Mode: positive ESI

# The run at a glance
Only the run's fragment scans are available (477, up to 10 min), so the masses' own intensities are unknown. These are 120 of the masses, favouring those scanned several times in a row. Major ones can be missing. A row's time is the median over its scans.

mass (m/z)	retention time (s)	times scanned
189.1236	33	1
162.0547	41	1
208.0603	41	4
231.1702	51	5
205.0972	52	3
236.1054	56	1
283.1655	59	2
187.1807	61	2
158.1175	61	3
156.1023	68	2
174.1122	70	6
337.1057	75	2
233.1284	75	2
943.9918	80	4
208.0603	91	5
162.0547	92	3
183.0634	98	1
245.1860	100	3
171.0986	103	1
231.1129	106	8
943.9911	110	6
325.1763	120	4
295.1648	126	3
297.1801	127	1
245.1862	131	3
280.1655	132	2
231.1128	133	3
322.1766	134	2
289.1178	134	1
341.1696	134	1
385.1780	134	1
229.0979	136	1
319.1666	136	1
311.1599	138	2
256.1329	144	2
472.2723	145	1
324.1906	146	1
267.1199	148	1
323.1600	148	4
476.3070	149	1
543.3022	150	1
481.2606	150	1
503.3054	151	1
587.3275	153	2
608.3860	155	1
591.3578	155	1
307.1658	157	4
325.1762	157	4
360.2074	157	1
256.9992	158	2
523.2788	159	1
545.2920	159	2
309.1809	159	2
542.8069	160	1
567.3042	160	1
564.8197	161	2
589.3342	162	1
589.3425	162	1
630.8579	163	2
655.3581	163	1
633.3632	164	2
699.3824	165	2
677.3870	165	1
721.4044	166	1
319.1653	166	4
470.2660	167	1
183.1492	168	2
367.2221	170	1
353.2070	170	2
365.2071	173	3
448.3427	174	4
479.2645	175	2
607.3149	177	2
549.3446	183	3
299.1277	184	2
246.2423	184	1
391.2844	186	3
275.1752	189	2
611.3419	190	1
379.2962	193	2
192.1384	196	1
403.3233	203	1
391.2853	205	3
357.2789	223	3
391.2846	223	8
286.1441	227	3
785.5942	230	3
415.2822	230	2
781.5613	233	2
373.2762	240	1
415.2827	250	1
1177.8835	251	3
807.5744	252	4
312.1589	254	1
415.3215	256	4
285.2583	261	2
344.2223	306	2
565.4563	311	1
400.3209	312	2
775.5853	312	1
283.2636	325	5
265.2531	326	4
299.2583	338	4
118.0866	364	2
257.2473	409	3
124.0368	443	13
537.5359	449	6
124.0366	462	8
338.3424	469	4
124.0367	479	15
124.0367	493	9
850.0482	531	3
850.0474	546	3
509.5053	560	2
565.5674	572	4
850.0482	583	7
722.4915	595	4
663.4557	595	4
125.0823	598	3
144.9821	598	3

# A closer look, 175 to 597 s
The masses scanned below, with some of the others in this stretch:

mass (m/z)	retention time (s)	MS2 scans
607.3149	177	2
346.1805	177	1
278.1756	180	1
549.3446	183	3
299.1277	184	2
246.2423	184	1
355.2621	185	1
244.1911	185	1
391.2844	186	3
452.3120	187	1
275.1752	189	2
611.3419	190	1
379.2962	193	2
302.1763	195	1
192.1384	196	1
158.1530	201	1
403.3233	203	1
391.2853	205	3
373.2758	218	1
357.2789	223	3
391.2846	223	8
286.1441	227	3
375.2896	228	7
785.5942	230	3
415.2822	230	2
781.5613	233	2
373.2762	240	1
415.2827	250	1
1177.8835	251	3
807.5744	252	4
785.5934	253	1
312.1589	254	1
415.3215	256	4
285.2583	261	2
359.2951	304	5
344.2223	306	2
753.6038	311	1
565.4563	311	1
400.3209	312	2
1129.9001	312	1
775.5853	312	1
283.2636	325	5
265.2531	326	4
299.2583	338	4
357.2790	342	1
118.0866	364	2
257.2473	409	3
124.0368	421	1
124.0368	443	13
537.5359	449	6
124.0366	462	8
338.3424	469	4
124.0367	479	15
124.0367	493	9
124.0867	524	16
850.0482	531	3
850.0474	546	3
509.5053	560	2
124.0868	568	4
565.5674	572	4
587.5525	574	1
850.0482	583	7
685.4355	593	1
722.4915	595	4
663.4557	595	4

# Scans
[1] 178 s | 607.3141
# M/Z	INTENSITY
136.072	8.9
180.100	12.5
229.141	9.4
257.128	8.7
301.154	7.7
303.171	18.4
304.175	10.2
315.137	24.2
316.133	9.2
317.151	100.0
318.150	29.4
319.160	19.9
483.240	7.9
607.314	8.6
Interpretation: Likely formula C33H42N4O7 ([M+H]+, ion C33H43N4O7+). Class: Tetrapyrroles and derivatives. A better scan would help confirm this.
Fragment ions: 136.072 C3H10N3O3+; 257.128 C15H17N2O2+; 301.154 C17H21N2O3+; 303.171 C17H23N2O3+; 304.175 C14H26NO6+; 315.137 C22H19O2+; 316.133 C21H18NO2+; 317.151 C17H21N2O4+; 318.150 C21H20NO2+; 319.160 C12H23N4O6+; 607.314 C33H43N4O7+ (precursor)

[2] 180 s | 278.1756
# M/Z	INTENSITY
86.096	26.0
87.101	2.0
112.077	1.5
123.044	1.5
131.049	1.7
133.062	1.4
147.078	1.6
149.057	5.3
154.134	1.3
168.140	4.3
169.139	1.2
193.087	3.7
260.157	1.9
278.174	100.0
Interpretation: Likely formula C16H23NO3 ([M+H]+, ion C16H24NO3+). A better scan would help confirm this.
Fragment ions: 86.096 C5H12N+; 112.077 C6H10NO+; 123.044 C7H7O2+; 131.049 C9H7O+; 193.087 C11H13O3+; 278.174 C16H24NO3+ (precursor)

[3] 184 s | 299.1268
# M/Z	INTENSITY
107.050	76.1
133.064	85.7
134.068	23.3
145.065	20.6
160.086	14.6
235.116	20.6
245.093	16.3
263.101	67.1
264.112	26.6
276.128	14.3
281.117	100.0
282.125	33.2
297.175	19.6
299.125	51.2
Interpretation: [M+H]+ of C18H18O4; best candidate, uncertain: Enterolactone, O=C1OCC(Cc2cccc(O)c2)C1Cc1cccc(O)c1.

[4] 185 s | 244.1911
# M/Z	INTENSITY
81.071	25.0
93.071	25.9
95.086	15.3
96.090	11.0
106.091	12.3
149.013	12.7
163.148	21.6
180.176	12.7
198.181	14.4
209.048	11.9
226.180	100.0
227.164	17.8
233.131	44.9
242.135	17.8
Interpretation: Likely formula C13H25NO3 ([M+H]+, ion C13H26NO3+).

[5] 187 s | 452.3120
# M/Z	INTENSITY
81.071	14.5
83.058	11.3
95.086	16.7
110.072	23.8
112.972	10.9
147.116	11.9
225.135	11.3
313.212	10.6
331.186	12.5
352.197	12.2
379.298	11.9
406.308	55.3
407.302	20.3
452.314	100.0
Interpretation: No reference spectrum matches. Candidate ion formulas, none certain: C24H42N3O5+ 0.33. Precursor loses CH2O2 to 406.308. Fragments with one fitting formula: 147.116 C11H15+, 95.086 C7H11+.

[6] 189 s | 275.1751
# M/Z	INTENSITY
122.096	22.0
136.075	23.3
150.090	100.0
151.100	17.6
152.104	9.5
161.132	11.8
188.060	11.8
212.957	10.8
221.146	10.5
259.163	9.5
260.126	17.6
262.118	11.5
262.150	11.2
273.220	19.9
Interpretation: Tentative composition C16H23N2O2+.

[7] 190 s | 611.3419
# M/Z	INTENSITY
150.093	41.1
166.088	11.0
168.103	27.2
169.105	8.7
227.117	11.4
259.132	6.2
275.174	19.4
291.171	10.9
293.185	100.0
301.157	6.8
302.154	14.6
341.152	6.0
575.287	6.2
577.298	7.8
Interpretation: Likely formula C33H46N4O7 ([M+H]+, ion C33H47N4O7+). A better scan would help confirm this.
Fragment ions: 168.103 C9H14NO2+; 227.117 C14H15N2O+; 259.132 C16H19O3+; 275.174 C16H23N2O2+; 291.171 C16H23N2O3+; 293.185 C16H25N2O3+; 302.154 C21H20NO+; 577.298 C32H41N4O6+

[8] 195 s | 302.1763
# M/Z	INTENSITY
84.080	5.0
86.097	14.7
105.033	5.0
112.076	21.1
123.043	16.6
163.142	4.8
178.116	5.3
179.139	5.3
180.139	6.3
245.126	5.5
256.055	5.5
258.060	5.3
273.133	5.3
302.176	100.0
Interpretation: Tentative composition C18H24NO3+.

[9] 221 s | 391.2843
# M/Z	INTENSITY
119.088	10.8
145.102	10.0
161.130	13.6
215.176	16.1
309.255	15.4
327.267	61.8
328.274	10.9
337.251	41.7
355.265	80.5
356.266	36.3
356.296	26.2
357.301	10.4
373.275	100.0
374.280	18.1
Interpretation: Ion formula C24H39O4+; adduct and structure open.
Fragment ions: 145.102 C11H13+; 327.267 C23H35O+; 328.274 C23H36O+•; 337.251 C24H33O+; 355.265 C24H35O2+; 373.275 C24H37O3+

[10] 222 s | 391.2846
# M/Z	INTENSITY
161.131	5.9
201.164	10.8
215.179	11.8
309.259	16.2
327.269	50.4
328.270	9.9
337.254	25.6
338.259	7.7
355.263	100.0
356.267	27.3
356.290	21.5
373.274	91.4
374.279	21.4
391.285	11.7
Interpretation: C24H38O4, [M+H]+: 12-Ketolithocholic acid or an isomer (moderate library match). CC(CCC(=O)O)C1CCC2C3CCC4CC(O)CCC4(C)C3CC(=O)C12C Ambiguous: 3a,7k-chenodeoxy-cholic-acid (CC(CCC(=O)O)C1CCC2C3C(=O)CC4CC(O)CCC4(C)C3CCC12C) fits too. (Lipids and lipid-like molecules / Steroids and steroid derivatives).
Fragment ions: 201.164 C15H21+; 215.179 C16H23+; 309.259 C23H33+; 327.269 C23H35O+; 337.254 C24H33O+; 355.263 C24H35O2+; 373.274 C24H37O3+; 391.285 C24H39O4+ (precursor)

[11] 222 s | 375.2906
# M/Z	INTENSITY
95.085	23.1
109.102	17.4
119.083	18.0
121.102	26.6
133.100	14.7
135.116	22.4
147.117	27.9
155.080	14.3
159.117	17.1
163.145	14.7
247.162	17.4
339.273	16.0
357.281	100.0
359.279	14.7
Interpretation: Ion formula C24H39O3+; adduct and structure open. Class: Steroids and steroid derivatives.
Fragment ions: 95.085 C7H11+; 135.116 C10H15+; 147.117 C11H15+; 159.117 C12H15+; 357.281 C24H37O2+

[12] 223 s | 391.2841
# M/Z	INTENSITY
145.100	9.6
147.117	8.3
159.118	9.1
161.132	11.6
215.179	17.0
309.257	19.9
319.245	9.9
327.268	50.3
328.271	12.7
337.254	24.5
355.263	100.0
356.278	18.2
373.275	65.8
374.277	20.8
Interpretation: Ion formula C24H39O4+; adduct and structure open. Class: Steroids and steroid derivatives.
Fragment ions: 145.100 C11H13+; 147.117 C11H15+; 159.118 C12H15+; 161.132 C12H17+; 215.179 C16H23+; 309.257 C23H33+; 327.268 C23H35O+; 337.254 C24H33O+; 355.263 C24H35O2+; 373.275 C24H37O3+

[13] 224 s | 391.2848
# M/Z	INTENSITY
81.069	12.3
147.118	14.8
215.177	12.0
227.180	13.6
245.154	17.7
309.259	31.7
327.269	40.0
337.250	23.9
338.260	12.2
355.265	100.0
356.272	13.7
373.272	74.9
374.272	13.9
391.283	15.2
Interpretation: [M+H]+ of C24H38O4. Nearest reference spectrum 12-Ketolithocholic acid, C1CC2C3CCC4CC(O)CCC4(C)C3CC(=O)C2(C)C1C(C)CCC(=O)O; the fit is partial, so an isomer is as likely. Belongs to Steroids and steroid derivatives.
Fragment ions: 227.180 C17H23+; 245.154 C16H21O2+; 309.259 C23H33+; 327.269 C23H35O+; 337.250 C24H33O+; 338.260 C24H34O+•; 355.265 C24H35O2+; 356.272 C24H36O2+•; 373.272 C24H37O3+; 391.283 C24H39O4+ (precursor)

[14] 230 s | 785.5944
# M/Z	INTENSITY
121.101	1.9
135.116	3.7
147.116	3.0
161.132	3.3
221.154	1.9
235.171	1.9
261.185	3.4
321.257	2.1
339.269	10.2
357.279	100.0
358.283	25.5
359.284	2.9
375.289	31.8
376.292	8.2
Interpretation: Ion formula C48H81O8+; adduct and structure open. Class: Steroids and steroid derivatives.
Fragment ions: 339.269 C24H35O+; 357.279 C24H37O2+; 375.289 C24H39O3+

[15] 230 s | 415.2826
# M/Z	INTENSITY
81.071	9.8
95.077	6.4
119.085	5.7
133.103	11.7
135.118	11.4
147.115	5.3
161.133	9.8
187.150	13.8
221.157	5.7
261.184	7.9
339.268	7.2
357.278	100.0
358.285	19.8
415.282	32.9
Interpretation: ChenoDeoxyCholic acid, CC(CCC(=O)O)C1CCC2C3C(O)CC4CC(O)CCC4(C)C3CCC12C or a close isomer (C24H40O4, [M+Na]+). Class: Steroids and steroid derivatives.
Fragment ions: 81.071 C6H9+; 119.085 C9H11+; 161.133 C12H17+; 339.268 C24H35O+; 415.282 C24H40NaO4+ (precursor)

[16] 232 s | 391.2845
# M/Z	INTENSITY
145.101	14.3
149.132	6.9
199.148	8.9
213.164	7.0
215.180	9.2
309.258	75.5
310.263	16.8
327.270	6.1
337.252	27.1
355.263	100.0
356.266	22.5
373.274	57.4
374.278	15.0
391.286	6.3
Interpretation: [M+H]+ of 12-Ketolithocholic acid (C24H38O4); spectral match. CC(CCC(=O)O)C1CCC2C3CCC4CC(O)CCC4(C)C3CC(=O)C12C. Class: Lipids and lipid-like molecules > Steroids and steroid derivatives.
Fragment ions: 145.101 C11H13+; 149.132 C11H17+; 199.148 C15H19+; 213.164 C16H21+; 215.180 C16H23+; 309.258 C23H33+; 327.270 C23H35O+; 337.252 C24H33O+; 355.263 C24H35O2+; 373.274 C24H37O3+; 391.286 C24H39O4+ (precursor)

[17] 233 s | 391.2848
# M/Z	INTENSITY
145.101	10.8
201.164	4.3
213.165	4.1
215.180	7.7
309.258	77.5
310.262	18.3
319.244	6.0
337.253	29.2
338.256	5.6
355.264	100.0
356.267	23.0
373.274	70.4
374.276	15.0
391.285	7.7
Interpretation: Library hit: 12-Ketolithocholic acid; C24H38O4; [M+H]+; CC(CCC(=O)O)C1CCC2C3CCC4CC(O)CCC4(C)C3CC(=O)C12C. Belongs to Lipids and lipid-like molecules / Steroids and steroid derivatives.
Fragment ions: 145.101 C11H13+; 201.164 C15H21+; 215.180 C16H23+; 309.258 C23H33+; 337.253 C24H33O+; 355.264 C24H35O2+; 373.274 C24H37O3+; 391.285 C24H39O4+ (precursor)

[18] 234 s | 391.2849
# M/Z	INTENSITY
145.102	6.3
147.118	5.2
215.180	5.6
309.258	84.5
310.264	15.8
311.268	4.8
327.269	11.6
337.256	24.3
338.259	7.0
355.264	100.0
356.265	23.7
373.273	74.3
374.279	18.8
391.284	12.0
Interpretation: Level 2: 12-Ketolithocholic acid | C24H38O4 | [M+H]+ | C1(=O)CC2C(CCC3CC(O)CCC32C)C2CCC(C(C)CCC(=O)O)C12C. Compound class: Lipids and lipid-like molecules / Steroids and steroid derivatives.
Fragment ions: 215.180 C16H23+; 309.258 C23H33+; 327.269 C23H35O+; 355.264 C24H35O2+; 373.273 C24H37O3+; 391.284 C24H39O4+ (precursor)

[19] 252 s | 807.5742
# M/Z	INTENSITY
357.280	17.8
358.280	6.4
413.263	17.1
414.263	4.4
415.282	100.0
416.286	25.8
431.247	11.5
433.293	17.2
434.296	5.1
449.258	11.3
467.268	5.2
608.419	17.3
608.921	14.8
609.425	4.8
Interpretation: Ion formula C48H80NaO8+; adduct and structure open. Class: Steroids and steroid derivatives.
Fragment ions: 357.280 C24H37O2+; 413.263 C24H38NaO4+

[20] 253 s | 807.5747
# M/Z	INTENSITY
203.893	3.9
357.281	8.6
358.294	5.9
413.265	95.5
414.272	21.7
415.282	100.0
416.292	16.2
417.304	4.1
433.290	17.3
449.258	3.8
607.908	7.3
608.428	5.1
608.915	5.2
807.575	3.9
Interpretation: Ion formula C48H80NaO8+; adduct and structure open. Class: Steroids and steroid derivatives.
Fragment ions: 357.281 C24H37O2+; 413.265 C24H38NaO4+; 414.272 C24H39NaO4+•; 807.575 C48H80NaO8+ (precursor)

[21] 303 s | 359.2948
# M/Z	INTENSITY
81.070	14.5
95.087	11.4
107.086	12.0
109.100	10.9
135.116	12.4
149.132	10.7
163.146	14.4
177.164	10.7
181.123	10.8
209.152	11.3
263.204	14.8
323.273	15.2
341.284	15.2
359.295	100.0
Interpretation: Ion formula C24H39O2+; adduct and structure open. Class: Steroids and steroid derivatives.
Fragment ions: 81.070 C6H9+; 107.086 C8H11+; 135.116 C10H15+; 149.132 C11H17+; 177.164 C13H21+; 181.123 C11H17O2+; 323.273 C24H35+; 341.284 C24H37O+; 359.295 C24H39O2+ (precursor)

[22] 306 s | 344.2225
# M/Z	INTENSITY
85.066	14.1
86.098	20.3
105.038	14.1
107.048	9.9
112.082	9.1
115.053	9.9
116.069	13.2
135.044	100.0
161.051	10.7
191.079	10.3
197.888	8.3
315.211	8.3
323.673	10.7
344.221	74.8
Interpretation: Ion formula C21H30NO3+; adduct and structure open. Class: Benzodioxoles.
Fragment ions: 135.044 C8H7O2+; 344.221 C21H30NO3+ (precursor)

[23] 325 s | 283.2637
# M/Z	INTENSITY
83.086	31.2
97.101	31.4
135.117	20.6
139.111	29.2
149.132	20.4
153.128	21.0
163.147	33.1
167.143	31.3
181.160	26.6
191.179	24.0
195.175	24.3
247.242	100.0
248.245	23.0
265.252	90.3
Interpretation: Ion formula C18H35O2+; adduct and structure open.
Fragment ions: 83.086 C6H11+; 97.101 C7H13+; 135.117 C10H15+; 139.111 C9H15O+; 149.132 C11H17+; 153.128 C10H17O+; 167.143 C11H19O+; 181.160 C12H21O+; 195.175 C13H23O+; 247.242 C18H31+; 265.252 C18H33O+

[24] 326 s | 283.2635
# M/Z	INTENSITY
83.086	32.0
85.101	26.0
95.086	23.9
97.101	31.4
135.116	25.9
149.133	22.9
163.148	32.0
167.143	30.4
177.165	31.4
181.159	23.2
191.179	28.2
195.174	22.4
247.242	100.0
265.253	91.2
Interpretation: Ion formula C18H35O2+; adduct and structure open.
Fragment ions: 83.086 C6H11+; 85.101 C6H13+; 95.086 C7H11+; 97.101 C7H13+; 135.116 C10H15+; 149.133 C11H17+; 167.143 C11H19O+; 181.159 C12H21O+; 195.174 C13H23O+; 247.242 C18H31+; 265.253 C18H33O+

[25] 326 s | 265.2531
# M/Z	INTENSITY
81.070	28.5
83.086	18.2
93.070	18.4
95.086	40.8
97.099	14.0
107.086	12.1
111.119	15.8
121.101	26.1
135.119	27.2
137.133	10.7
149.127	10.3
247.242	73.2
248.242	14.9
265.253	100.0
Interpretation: Ion formula C18H33O+; adduct and structure open. Class: Fatty Acyls.
Fragment ions: 81.070 C6H9+; 83.086 C6H11+; 93.070 C7H9+; 95.086 C7H11+; 107.086 C8H11+; 121.101 C9H13+; 137.133 C10H17+; 247.242 C18H31+; 265.253 C18H33O+ (precursor)

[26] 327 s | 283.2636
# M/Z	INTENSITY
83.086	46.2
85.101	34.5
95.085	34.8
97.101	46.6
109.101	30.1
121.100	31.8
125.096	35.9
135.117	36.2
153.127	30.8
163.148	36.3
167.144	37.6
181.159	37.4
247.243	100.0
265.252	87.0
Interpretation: Ion formula C18H35O2+; adduct and structure open.
Fragment ions: 83.086 C6H11+; 85.101 C6H13+; 95.085 C7H11+; 97.101 C7H13+; 109.101 C8H13+; 121.100 C9H13+; 125.096 C8H13O+; 135.117 C10H15+; 153.127 C10H17O+; 167.144 C11H19O+; 181.159 C12H21O+; 247.243 C18H31+; 265.252 C18H33O+

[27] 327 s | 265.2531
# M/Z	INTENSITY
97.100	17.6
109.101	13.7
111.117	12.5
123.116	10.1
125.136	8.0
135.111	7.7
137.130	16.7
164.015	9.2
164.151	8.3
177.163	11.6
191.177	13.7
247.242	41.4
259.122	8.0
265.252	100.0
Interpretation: Ion formula C18H33O+; adduct and structure open.
Fragment ions: 97.100 C7H13+; 109.101 C8H13+; 111.117 C8H15+; 123.116 C9H15+; 177.163 C13H21+; 247.242 C18H31+; 265.252 C18H33O+ (precursor)

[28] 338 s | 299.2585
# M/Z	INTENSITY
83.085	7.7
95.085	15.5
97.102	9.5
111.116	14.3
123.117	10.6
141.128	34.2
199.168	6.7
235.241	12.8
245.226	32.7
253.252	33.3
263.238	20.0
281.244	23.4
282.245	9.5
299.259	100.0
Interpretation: Ion formula C18H35O3+; adduct and structure open.
Fragment ions: 83.085 C6H11+; 95.085 C7H11+; 97.102 C7H13+; 111.116 C8H15+; 123.117 C9H15+; 141.128 C9H17O+; 199.168 C12H23O2+; 235.241 C17H31+; 245.226 C18H29+; 253.252 C17H33O+; 263.238 C18H31O+; 299.259 C18H35O3+ (precursor)

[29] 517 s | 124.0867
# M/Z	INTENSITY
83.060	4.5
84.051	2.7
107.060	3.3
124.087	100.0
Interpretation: Ion formula C6H10N3+; adduct and structure open.
Fragment ions: 83.060 C4H7N2+; 107.060 C6H7N2+; 124.087 C6H10N3+ (precursor)

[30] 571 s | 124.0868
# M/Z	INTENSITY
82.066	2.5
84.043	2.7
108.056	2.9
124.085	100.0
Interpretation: Likely formula C6H9N3 ([M+H]+, ion C6H10N3+).
Structure candidates for C6H9N3 [M+H]+, most likely first: 2-amino-4,6-dimethylpyrimidine, Cc1cc(C)nc(N)n1: 28%; Ampyzine, CN(C)c1cnccn1: 5%; 5-propan-2-yl-1,2,4-triazacyclohexa-2,3,5-triene, CC(C)C1=CNN=C=N1: 4%; none of these: 63%
Fragment ions: 82.066 C5H8N+; 108.056 C5H6N3+; 124.085 C6H10N3+ (precursor)

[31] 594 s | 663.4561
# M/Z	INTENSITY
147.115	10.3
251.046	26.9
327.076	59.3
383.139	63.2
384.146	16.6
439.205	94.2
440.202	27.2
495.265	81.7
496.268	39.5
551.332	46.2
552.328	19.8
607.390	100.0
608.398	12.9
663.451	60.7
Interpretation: Formula C42H63O4P, ion [M+H]+. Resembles Tris(2,4-di-tert-butylphenyl)phosphate (CC(C)(C)c1ccc(OP(=O)(Oc2ccc(C(C)(C)C)cc2C(C)(C)C)Oc2ccc(C(C)(C)C)cc2C(C)(C)C)c(C(C)(C)C)c1) but not peak for peak; possibly an isomer. Class: Organic acids and derivatives / Organic phosphoric acids and derivatives.
Fragment ions: 327.076 C18H16O4P+; 383.139 C22H24O4P+; 439.205 C26H32O4P+; 495.265 C30H40O4P+; 607.390 C38H56O4P+; 608.398 C38H57O4P+•; 663.451 C42H64O4P+ (precursor)

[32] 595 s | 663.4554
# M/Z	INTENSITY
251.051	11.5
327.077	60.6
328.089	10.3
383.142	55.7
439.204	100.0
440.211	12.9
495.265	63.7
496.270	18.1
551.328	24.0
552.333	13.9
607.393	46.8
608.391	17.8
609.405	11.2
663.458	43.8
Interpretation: Tentative: Tris(2,4-di-tert-butylphenyl)phosphate (C42H63O4P, [M+H]+), CC(C)(C)c1ccc(OP(=O)(Oc2ccc(C(C)(C)C)cc2C(C)(C)C)Oc2ccc(C(C)(C)C)cc2C(C)(C)C)c(C(C)(C)C)c1, or a close isomer. (Organic acids and derivatives > Organic phosphoric acids and derivatives).
Fragment ions: 327.077 C18H16O4P+; 383.142 C22H24O4P+; 439.204 C26H32O4P+; 440.211 C26H33O4P+•; 495.265 C30H40O4P+; 551.328 C34H48O4P+; 552.333 C34H49O4P+•; 607.393 C38H56O4P+; 663.458 C42H64O4P+ (precursor)

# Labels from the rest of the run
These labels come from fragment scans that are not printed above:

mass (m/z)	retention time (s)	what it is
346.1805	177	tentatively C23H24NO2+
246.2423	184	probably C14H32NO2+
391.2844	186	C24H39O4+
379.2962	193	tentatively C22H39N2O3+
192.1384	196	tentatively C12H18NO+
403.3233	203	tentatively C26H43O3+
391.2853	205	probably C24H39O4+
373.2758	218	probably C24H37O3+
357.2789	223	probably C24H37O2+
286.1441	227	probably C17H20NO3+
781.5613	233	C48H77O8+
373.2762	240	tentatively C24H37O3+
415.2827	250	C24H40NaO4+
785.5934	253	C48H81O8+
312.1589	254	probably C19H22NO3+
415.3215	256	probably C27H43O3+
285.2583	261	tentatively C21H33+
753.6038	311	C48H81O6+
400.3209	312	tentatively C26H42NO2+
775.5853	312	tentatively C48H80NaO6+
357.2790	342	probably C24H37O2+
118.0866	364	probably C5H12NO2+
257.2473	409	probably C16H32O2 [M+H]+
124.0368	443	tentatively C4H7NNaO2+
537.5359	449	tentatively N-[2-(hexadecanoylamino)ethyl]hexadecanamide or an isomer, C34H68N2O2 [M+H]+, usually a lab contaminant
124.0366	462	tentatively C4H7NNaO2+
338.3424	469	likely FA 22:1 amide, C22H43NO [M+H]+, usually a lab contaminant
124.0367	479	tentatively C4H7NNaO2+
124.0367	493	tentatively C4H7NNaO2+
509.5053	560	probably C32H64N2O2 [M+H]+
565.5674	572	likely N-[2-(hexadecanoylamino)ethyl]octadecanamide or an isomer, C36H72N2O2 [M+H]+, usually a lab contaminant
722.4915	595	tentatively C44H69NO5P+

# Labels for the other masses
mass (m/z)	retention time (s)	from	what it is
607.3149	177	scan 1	probably C33H42N4O7 [M+H]+
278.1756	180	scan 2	probably C16H23NO3 [M+H]+
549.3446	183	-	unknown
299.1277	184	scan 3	tentatively Enterolactone, C18H18O4 [M+H]+
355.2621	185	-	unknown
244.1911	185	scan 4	probably C13H25NO3 [M+H]+
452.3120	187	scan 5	unknown
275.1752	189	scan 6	tentatively C16H23N2O2+
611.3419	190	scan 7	probably C33H46N4O7 [M+H]+
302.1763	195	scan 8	tentatively C18H24NO3+
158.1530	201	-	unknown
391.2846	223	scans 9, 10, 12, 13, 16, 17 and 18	putatively 12-Ketolithocholic acid, C24H38O4 [M+H]+
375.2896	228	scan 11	C24H39O3+
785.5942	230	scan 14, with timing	probably [2M+H]+ of the molecule that gives 415.2822 (ChenoDeoxyCholic acid or an isomer)
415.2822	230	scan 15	ChenoDeoxyCholic acid or an isomer, C24H40O4 [M+Na]+
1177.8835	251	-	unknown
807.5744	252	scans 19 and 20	C48H80NaO8+
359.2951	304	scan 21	C24H39O2+
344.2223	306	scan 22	C21H30NO3+
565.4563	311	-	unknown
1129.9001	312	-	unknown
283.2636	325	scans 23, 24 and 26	C18H35O2+
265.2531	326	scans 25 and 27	C18H33O+
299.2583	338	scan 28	C18H35O3+
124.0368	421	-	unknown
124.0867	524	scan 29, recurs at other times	C6H10N3+ (perhaps background, or a peak's tail)
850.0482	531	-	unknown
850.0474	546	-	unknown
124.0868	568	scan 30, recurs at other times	probably C6H9N3 [M+H]+ (perhaps background, or a peak's tail)
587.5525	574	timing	probably [M+Na]+ of the molecule that gives 565.5674 (likely N-[2-(hexadecanoylamino)ethyl]octadecanamide or an isomer), usually a lab contaminant
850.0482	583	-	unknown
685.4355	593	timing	probably [M+Na]+ of the molecule that gives 663.4557 (tentatively Tris(2,4-di-tert-butylphenyl)phosphate or an isomer), usually a lab contaminant
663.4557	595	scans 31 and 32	tentatively Tris(2,4-di-tert-butylphenyl)phosphate or an isomer, C42H63O4P [M+H]+, usually a lab contaminant

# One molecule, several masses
- At 230 s, 2 masses probably come from one molecule, ChenoDeoxyCholic acid or an isomer (C24H40O4): 415.2822 [M+Na]+ and 785.5942 [2M+H]+.
- At 572 s, 2 masses probably come from one molecule, likely N-[2-(hexadecanoylamino)ethyl]octadecanamide or an isomer (C36H72N2O2), usually a lab contaminant: 565.5674 [M+H]+ and 587.5525 [M+Na]+.
- At 595 s, 2 masses probably come from one molecule, tentatively Tris(2,4-di-tert-butylphenyl)phosphate or an isomer (C42H63O4P), usually a lab contaminant: 663.4557 [M+H]+ and 685.4355 [M+Na]+.